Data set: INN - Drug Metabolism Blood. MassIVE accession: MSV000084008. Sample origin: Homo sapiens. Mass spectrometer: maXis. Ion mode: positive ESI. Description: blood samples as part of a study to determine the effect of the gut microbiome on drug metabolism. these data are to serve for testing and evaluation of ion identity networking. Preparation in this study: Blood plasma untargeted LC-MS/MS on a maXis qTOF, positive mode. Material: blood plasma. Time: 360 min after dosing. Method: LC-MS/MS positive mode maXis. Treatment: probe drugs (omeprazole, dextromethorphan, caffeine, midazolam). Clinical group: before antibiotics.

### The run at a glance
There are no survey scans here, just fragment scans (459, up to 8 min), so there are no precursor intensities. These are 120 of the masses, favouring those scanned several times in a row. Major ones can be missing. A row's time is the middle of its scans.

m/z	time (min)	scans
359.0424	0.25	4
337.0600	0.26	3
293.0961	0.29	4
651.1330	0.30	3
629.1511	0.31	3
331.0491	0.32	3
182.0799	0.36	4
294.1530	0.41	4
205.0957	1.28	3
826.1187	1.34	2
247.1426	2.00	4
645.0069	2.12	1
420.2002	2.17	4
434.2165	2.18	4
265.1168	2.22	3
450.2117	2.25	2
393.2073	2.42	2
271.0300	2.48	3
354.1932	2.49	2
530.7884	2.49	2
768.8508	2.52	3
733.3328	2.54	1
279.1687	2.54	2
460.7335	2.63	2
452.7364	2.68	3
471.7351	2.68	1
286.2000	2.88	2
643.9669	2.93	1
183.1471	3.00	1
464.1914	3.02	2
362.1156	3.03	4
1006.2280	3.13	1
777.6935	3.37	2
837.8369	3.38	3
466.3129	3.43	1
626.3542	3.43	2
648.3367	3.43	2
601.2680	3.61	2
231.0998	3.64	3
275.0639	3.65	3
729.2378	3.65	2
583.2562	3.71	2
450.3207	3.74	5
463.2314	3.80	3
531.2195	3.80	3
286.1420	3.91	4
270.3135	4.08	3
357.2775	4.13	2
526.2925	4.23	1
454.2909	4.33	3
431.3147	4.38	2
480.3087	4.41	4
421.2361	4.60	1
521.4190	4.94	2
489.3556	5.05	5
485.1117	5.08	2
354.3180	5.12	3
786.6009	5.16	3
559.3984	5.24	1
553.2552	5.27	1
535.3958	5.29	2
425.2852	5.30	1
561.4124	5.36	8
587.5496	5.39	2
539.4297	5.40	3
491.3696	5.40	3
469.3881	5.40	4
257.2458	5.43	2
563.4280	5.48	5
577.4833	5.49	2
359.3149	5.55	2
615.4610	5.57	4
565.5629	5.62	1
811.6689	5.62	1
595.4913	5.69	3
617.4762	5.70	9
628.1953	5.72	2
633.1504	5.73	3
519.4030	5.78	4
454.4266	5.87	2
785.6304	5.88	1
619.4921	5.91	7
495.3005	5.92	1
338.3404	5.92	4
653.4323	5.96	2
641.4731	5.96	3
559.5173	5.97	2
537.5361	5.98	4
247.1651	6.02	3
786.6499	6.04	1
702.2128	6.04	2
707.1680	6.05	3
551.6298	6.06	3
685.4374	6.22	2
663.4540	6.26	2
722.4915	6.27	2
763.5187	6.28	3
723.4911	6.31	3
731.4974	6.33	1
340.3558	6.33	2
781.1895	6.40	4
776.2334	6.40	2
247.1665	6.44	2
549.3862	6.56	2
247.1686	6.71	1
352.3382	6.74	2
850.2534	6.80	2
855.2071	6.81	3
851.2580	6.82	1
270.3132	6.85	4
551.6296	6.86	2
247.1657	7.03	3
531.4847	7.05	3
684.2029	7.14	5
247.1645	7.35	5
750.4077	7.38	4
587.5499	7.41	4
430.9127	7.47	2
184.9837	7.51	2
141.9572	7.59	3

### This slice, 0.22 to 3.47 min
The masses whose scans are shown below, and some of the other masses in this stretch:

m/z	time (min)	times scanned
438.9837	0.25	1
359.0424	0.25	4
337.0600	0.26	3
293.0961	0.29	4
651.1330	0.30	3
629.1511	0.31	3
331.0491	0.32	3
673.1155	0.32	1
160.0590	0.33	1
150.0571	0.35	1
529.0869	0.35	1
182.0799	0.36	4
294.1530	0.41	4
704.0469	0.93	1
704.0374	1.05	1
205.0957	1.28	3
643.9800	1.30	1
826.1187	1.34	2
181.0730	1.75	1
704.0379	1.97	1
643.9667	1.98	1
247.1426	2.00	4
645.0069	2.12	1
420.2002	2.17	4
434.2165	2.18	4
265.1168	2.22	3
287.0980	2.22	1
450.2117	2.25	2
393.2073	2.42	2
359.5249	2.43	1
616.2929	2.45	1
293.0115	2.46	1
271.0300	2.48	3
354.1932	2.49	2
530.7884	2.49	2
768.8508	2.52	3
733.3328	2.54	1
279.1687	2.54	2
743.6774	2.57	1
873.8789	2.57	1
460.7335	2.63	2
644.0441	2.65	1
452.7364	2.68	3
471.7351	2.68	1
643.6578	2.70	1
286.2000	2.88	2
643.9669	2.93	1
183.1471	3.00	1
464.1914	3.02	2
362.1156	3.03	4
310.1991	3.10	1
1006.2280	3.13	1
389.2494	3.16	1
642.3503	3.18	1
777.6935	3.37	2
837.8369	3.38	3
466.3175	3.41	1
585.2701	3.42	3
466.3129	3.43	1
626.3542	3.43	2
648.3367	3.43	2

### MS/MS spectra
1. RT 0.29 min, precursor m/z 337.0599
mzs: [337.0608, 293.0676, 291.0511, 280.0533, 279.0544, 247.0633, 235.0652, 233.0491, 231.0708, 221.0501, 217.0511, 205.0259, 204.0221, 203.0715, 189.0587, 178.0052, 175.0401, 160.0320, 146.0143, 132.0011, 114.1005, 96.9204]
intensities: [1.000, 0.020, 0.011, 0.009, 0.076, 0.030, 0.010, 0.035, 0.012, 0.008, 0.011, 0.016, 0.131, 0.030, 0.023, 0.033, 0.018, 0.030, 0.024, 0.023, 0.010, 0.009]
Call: Tentative formulas, best first: C13H13N4O5S+ 0.22. Mass differences fit CO2 to 293.0676.

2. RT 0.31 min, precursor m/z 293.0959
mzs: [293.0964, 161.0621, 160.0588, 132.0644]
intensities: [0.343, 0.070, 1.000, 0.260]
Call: EDTA, C10H16N2O8, [M+H]+, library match (level 2). SMILES O=C(O)CN(CCN(CC(=O)O)CC(=O)O)CC(=O)O.
Annotated peaks:
  293.0964 precursor
  160.0588 C6H10NO4+ (piece *CCN(CC(=O)O)CC(=O)O)
  132.0644 C5H10NO3+ (C5H7NO5 lost)

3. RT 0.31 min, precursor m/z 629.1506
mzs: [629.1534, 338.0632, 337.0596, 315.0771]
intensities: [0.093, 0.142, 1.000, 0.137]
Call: Tentative formulas, best first: C30H29O15+ 0.33.

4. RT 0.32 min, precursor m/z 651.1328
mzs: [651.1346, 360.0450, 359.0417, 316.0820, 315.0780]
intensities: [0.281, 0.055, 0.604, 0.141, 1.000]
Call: Tentative formulas, best first: C32H27O15+ 0.36; C30H28NaO15+ 0.13.

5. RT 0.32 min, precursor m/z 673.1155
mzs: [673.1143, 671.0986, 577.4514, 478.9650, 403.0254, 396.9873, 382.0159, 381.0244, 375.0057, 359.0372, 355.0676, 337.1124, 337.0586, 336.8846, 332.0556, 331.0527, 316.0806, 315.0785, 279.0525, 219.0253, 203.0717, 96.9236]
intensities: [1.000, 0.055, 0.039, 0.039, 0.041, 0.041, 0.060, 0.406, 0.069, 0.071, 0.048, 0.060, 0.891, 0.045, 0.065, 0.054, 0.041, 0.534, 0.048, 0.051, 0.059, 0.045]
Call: The ion at 337.0586 would be the monomer if this is a proton-bound dimer. Tentative formulas, best first: C34H25O15+ 0.15.

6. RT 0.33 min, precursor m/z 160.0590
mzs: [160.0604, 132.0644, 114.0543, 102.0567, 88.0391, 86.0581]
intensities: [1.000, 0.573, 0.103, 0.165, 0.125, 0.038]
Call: Ion formula probably C6H10NO4+. A better scan would help confirm this. (p = 0.85).
Structure candidates, most likely first:
  2-(2-oxomorpholin-4-yl)acetic acid, O=C(O)CN1CCOC(=O)C1 as [M+H]+, p=9%
  N-(2-hydroxyethyl)iminodiacetic acid, O=C(O)CN(CCO)CC(=O)O as [M+H-H2O]+, p=6%
  other, p=85%
Annotated peaks:
  160.0604 precursor
  132.0644 C5H10NO3+ (CO lost)
  114.0543 C5H8NO2+ (CH2O2 lost)
  102.0567 C4H8NO2+ (C2H2O2 lost)
  88.0391 C3H6NO2+ (C3H4O2 lost)
  86.0581 C4H8NO+ (C2H2O3 lost)

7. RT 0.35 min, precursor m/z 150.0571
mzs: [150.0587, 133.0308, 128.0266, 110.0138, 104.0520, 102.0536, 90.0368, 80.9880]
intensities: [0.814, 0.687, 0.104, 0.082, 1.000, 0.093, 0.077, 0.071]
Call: [M+H]+ of C5H11NO2S, probably Methionine, CSCCC(N)C(=O)O. (p = 0.90). Likely class: Carboxylic acids and derivatives.
Structure candidates for C5H11NO2S [M+H]+, most likely first:
  Methionine, CSCCC(N)C(=O)O, p=90%
  other, p=10%
Annotated peaks:
  150.0587 precursor
  133.0308 C5H9O2S+ (NH3 lost)
  104.0520 C4H10NS+ (CH2O2 lost)
  102.0536 C4H8NO2+ (CH4S lost)
  90.0368 C3H8NS+ (C2H4O2 lost)

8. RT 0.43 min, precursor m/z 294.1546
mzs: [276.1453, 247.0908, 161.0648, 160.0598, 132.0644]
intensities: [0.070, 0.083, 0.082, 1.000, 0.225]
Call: C12H24NO7+; most likely C12H23NO7 as [M+H]+. No structure assigned. (p = 0.77).
Annotated peaks:
  276.1453 C12H22NO6+ (H2O lost)
  160.0598 C6H10NO4+ (C6H14O3 lost)
  132.0644 C5H10NO3+ (C7H14O4 lost)

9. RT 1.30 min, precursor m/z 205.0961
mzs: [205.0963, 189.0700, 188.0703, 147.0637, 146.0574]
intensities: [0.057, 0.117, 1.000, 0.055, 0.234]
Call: [M+H]+ of C11H12N2O2, probably Tryptophan, NC(Cc1c[nH]c2ccccc12)C(=O)O. (p = 0.87). Likely class: Indoles and derivatives. A better scan would help confirm this.
Structure candidates for C11H12N2O2 [M+H]+, most likely first:
  Tryptophan, NC(Cc1c[nH]c2ccccc12)C(=O)O, p=87%
  other, p=13%
Annotated peaks:
  205.0963 precursor
  188.0703 C11H10NO2+ (NH3 lost)

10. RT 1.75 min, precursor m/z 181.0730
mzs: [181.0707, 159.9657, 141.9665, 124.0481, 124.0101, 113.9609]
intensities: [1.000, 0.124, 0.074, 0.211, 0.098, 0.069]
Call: The ion is C7H9N4O2+. A better scan would help confirm this.

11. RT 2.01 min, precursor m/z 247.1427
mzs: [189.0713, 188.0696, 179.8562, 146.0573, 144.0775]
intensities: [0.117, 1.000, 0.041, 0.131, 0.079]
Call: The ion is C14H19N2O2+. A better scan would help confirm this. (p = 0.97).
Annotated peaks:
  188.0696 C11H10NO2+ (C3H9N lost)

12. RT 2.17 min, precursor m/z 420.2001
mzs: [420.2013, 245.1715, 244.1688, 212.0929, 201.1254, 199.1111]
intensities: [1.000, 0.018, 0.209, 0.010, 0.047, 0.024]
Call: Tentatively O=C(O)C1OC(Oc2ccc3c(c2)C24CCCCC2C(C3)NCC4)C(O)C(O)C1O or a related isomer (C22H29NO7, [M+H]+). (p = 0.65).
Annotated peaks:
  420.2013 precursor
  244.1688 C16H22NO+ (C6H8O6 lost)
  212.0929 C10H14NO4+
  201.1254 C14H17O+
  199.1111 C14H15O+

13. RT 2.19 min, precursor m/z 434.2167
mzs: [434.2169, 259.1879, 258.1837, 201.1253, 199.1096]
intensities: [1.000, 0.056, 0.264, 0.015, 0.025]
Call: Tentatively dextrorphan O-glucuronide, CN1CCC23CCCCC2C1Cc1ccc(OC2OC(C(=O)O)C(O)C(O)C2O)cc13 or a related isomer (C23H31NO7, [M+H]+). (p = 0.68).
Annotated peaks:
  434.2169 precursor
  258.1837 C17H24NO+ (C6H8O6 lost)
  201.1253 C14H17O+
  199.1096 C14H15O+

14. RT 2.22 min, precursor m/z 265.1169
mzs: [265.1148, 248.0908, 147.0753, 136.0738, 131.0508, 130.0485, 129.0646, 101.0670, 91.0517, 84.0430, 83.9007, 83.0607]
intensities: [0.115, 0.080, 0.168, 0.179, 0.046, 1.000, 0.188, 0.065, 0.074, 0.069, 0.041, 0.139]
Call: Level 2: Phenylacetylglutamine | C13H16N2O4 | [M+H]+ | NC(=O)CCC(NC(=O)Cc1ccccc1)C(=O)O.
Annotated peaks:
  248.0908 C13H14NO4+ (NH3 lost)
  147.0753 C5H11N2O3+ (piece *NC(CCC(N)=O)C(=O)O)
  130.0485 C5H8NO3+ (piece *C(CCC(N)=O)C(=O)O)
  129.0646 C5H9N2O2+ (C8H8O2 lost)
  91.0517 C2H7N2O2+ (C11H10O2 lost)
  84.0430 C4H6NO+ (C9H11NO3 lost)
  83.0607 C4H7N2+ (C9H10O4 lost)

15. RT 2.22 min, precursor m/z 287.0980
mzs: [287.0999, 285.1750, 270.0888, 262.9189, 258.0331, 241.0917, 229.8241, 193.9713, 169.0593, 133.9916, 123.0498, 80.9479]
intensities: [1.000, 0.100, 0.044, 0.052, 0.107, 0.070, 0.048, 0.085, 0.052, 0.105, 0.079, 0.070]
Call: Comes out with scan 14, and together they fit one molecule, C13H16N2O4, as [M+H]+ there and [M+Na]+ here. That would make the ion C13H16N2NaO4+.

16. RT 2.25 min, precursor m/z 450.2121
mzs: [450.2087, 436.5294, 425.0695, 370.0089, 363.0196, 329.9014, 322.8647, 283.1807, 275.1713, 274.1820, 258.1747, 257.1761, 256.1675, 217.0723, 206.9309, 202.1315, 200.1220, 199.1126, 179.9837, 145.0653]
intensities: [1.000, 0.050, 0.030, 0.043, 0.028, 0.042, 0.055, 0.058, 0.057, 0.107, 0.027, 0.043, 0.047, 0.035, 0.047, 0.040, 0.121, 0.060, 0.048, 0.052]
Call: Ion formula probably C23H32NO8+. A better scan would help confirm this.

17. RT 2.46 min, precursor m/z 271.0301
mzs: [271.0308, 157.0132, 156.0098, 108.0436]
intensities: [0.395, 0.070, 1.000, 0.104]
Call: Level 2: sulfamethizole | C9H10N4O2S2 | [M+H]+ | c1cc(S(=O)(=O)Nc2nnc(C)s2)ccc1N.
Annotated peaks:
  271.0308 precursor
  108.0436 C6H6NO+ (C3H5N3OS2 lost)

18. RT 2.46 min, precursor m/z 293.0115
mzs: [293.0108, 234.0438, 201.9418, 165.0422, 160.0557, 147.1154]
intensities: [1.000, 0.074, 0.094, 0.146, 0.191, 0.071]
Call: Comes out with scan 17, and together they fit one molecule, C9H10N4O2S2, as [M+H]+ there and [M+Na]+ here. That would make the ion C9H10N4NaO2S2+.

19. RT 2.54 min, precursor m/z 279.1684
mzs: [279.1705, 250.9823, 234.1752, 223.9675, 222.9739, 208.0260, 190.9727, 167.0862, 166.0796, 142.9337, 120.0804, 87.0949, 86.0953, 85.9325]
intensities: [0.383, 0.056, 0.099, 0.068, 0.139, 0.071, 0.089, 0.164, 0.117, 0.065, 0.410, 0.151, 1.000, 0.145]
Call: C15H23N2O3+; most likely C15H22N2O3 as [M+H]+. No structure assigned. (p = 0.76).
Structure candidates for C15H22N2O3 [M+H]+, most likely first:
  H-Leu-Phe-OH, CC(C)CC(N)C(=O)NC(Cc1ccccc1)C(=O)O, p=13%
  other, p=87%
Annotated peaks:
  279.1705 precursor
  167.0862 C13H11+
  120.0804 C8H10N+ (C7H13NO3 lost)
  86.0953 C5H12N+ (C10H11NO3 lost)

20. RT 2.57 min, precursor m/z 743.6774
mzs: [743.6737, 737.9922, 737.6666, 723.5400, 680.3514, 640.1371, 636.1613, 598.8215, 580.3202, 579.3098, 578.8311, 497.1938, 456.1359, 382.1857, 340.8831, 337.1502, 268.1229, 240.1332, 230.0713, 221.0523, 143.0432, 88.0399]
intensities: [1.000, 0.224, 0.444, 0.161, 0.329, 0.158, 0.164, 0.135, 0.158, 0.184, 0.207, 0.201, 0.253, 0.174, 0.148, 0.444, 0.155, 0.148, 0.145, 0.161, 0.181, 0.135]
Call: Fragments with one fitting formula: 88.0399 C3H6NO2+.

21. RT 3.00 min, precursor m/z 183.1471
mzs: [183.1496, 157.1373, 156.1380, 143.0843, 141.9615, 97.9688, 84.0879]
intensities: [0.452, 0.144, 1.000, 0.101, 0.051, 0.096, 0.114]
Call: C10H19N2O+; most likely C10H18N2O as [M+H]+. No structure assigned. A better scan would help confirm this. (p = 0.86).
Annotated peaks:
  183.1496 precursor
  156.1380 C9H18NO+ (HCN lost)

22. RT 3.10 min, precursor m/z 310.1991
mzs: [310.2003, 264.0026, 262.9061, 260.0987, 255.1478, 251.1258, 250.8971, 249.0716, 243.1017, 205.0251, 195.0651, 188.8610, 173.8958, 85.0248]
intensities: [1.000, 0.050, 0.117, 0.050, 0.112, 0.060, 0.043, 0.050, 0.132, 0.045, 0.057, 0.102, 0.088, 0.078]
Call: Ion formula probably C17H28NO4+. A better scan would help confirm this.

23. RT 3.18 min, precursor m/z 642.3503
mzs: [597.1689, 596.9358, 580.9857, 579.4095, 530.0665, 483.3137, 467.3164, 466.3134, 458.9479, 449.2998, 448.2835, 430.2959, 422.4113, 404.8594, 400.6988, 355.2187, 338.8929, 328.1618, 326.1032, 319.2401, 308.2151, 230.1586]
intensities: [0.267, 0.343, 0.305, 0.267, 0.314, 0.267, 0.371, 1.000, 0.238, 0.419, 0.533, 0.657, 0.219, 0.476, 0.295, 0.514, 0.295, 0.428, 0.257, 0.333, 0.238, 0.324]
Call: Ion formula probably C32H52NO12+. A better scan would help confirm this. (p = 0.73).
Structure candidates for C32H51NO12 [M+H]+, most likely first:
  CC(CCC(=O)NCC(=O)O)C1CCC2C3C(O)CC4CC(OC5OC(C(=O)O)C(O)C(O)C5O)CCC4(C)C3CC(O)C12C, p=24%
  CC(CCC(=O)NCC(=O)O)C1CCC2C3CCC4CC(OC5OC(C(=O)O)C(O)C(O)C5O)CC(O)C4(C)C3CC(O)C12C, p=4%
  other, p=72%
Annotated peaks:
  466.3134 C26H44NO6+ (C6H8O6 lost)
  448.2835 C29H38NO3+
  430.2959 C26H40NO4+
  328.1618 C12H26NO9+
  326.1032 C18H16NO5+
  319.2401 C24H31+

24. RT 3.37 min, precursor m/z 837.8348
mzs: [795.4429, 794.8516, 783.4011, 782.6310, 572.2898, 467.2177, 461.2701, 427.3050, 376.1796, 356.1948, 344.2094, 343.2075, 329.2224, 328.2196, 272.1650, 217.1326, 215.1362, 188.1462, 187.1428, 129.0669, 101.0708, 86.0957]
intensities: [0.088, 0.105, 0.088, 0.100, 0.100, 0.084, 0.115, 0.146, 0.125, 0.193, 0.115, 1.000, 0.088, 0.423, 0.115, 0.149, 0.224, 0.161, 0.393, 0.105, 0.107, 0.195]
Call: Fragments with one fitting formula: 101.0708 C4H9N2O+, 86.0957 C5H12N+.

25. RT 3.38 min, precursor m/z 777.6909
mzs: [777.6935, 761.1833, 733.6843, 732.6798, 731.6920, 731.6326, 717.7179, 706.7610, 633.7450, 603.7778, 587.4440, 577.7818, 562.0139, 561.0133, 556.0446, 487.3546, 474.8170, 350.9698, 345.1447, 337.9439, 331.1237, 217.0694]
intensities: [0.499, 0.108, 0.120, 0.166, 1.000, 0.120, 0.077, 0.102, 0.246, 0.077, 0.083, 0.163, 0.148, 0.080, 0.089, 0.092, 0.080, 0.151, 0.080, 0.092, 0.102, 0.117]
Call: Ion formula probably C47H94NaO6+. A better scan would help confirm this.

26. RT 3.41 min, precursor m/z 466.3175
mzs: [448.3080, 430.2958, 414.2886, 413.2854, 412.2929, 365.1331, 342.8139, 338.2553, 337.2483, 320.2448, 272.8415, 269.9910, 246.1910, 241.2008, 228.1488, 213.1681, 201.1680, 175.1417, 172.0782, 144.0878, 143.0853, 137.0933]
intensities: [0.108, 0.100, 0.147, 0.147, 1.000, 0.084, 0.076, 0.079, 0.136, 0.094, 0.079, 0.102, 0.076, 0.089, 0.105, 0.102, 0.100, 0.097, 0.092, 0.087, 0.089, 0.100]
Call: The ion is C26H44NO6+. Some main peaks are unassigned, so the spectrum may be mixed.

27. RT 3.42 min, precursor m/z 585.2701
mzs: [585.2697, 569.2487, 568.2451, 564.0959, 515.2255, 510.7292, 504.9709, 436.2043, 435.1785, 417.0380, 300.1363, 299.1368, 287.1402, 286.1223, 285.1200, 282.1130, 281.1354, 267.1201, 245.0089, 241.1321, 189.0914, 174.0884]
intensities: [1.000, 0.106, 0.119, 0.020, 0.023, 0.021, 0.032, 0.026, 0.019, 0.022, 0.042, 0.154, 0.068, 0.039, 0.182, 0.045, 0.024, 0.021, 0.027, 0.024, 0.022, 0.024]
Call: Ion formula probably C33H37N4O6+. (p = 0.84).
Structure candidates for C33H36N4O6 [M+H]+, most likely first:
  C=CC1=C(C)C(=O)NC1=Cc1[nH]c(Cc2[nH]c(C=C3NC(=O)C(C)=C3C=C)c(C)c2CCC(=O)O)c(CCC(=O)O)c1C, p=12%
  C=C=c1c(C)c(O)[nH]c1=Cc1[nH]c(Cc2[nH]c(C=c3[nH]c(O)c(C)c3=C=C)c(CCC(=O)O)c2C)c(C)c1CCC(=O)O, p=3%
  other, p=85%
Annotated peaks:
  585.2697 precursor
  568.2451 C33H34N3O6+ (NH3 lost)
  515.2255 C29H31N4O5+ (C4H6O lost)
  436.2043 C28H26N3O2+ (C5H11NO4 lost)
  282.1130 C17H16NO3+
  189.0914 C12H13O2+
  174.0884 C6H12N3O3+

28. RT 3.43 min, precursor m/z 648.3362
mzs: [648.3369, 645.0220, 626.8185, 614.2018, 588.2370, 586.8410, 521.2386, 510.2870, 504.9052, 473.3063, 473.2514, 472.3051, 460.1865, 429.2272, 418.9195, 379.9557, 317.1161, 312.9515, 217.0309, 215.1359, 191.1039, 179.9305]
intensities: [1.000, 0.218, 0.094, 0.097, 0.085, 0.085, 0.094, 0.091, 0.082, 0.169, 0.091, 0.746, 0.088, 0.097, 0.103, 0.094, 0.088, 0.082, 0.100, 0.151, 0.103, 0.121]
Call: Ion formula probably C32H51NNaO11+. A better scan would help confirm this.

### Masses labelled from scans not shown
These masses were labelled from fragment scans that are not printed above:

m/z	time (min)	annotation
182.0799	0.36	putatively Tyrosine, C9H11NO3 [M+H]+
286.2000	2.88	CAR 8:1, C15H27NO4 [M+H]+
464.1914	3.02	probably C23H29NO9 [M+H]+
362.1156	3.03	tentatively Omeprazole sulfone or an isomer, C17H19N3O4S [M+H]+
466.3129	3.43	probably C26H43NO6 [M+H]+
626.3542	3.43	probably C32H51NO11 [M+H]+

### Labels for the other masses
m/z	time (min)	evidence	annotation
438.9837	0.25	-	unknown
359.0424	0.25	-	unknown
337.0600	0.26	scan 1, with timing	probably [M+2Na-H]+ of the molecule that gives 293.0961 (putatively EDTA), usually a lab contaminant
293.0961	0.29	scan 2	putatively EDTA, C10H16N2O8 [M+H]+, usually a lab contaminant
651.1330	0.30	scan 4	unknown
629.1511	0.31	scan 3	unknown
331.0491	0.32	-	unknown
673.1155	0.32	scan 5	unknown
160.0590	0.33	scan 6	tentatively C6H10NO4+
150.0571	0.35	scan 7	likely Methionine, C5H11NO2S [M+H]+
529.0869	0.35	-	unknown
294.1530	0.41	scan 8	probably C12H23NO7 [M+H]+
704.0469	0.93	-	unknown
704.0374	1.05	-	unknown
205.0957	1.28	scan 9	likely Tryptophan, C11H12N2O2 [M+H]+
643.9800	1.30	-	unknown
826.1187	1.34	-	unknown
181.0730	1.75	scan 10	probably C7H9N4O2+
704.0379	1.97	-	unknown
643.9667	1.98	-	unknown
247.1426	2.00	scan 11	probably C14H19N2O2+
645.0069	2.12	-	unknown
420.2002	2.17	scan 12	tentatively O=C(O)C1OC(Oc2ccc3c(c2)C24CCCCC2C(C3)NCC4)C(O)C(O)C1O or an isomer, C22H29NO7 [M+H]+
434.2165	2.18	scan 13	tentatively dextrorphan O-glucuronide or an isomer, C23H31NO7 [M+H]+
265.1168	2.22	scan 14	putatively Phenylacetylglutamine, C13H16N2O4 [M+H]+
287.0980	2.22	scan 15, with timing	probably [M+Na]+ of the molecule that gives 265.1168 (putatively Phenylacetylglutamine)
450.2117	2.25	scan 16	tentatively C23H32NO8+
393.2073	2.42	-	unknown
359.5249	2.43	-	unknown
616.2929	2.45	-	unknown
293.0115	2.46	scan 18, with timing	probably [M+Na]+ of the molecule that gives 271.0300 (putatively sulfamethizole), often an added standard
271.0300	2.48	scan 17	putatively sulfamethizole, C9H10N4O2S2 [M+H]+, often an added standard
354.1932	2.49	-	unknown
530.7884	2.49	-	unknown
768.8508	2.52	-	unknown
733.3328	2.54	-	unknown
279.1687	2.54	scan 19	probably C15H22N2O3 [M+H]+
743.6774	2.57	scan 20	unknown
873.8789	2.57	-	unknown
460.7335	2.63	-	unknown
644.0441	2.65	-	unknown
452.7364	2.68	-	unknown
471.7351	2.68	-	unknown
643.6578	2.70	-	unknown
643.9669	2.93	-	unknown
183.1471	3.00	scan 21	probably C10H18N2O [M+H]+
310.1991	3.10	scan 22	tentatively C17H28NO4+
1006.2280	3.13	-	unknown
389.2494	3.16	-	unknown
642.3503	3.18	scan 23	tentatively C32H52NO12+
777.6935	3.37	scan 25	tentatively C47H94NaO6+
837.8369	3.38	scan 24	unknown
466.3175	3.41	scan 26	probably C26H44NO6+ (the spectrum may be mixed)
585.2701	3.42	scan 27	tentatively C33H37N4O6+
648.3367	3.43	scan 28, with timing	probably [M+Na]+ of the molecule that gives 626.3542 (C32H51NO11)

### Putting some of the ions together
- At 0.29 min, 2 masses probably come from one molecule, putatively EDTA (C10H16N2O8), usually a lab contaminant: 293.0961 [M+H]+ and 337.0600 [M+2Na-H]+.
- At 2.22 min, 2 masses probably come from one molecule, putatively Phenylacetylglutamine (C13H16N2O4): 265.1168 [M+H]+ and 287.0980 [M+Na]+.
- At 2.48 min, 2 masses probably come from one molecule, putatively sulfamethizole (C9H10N4O2S2), often an added standard: 271.0300 [M+H]+ and 293.0115 [M+Na]+.
- At 3.43 min, 2 masses probably come from one molecule, C32H51NO11: 626.3542 [M+H]+ and 648.3367 [M+Na]+.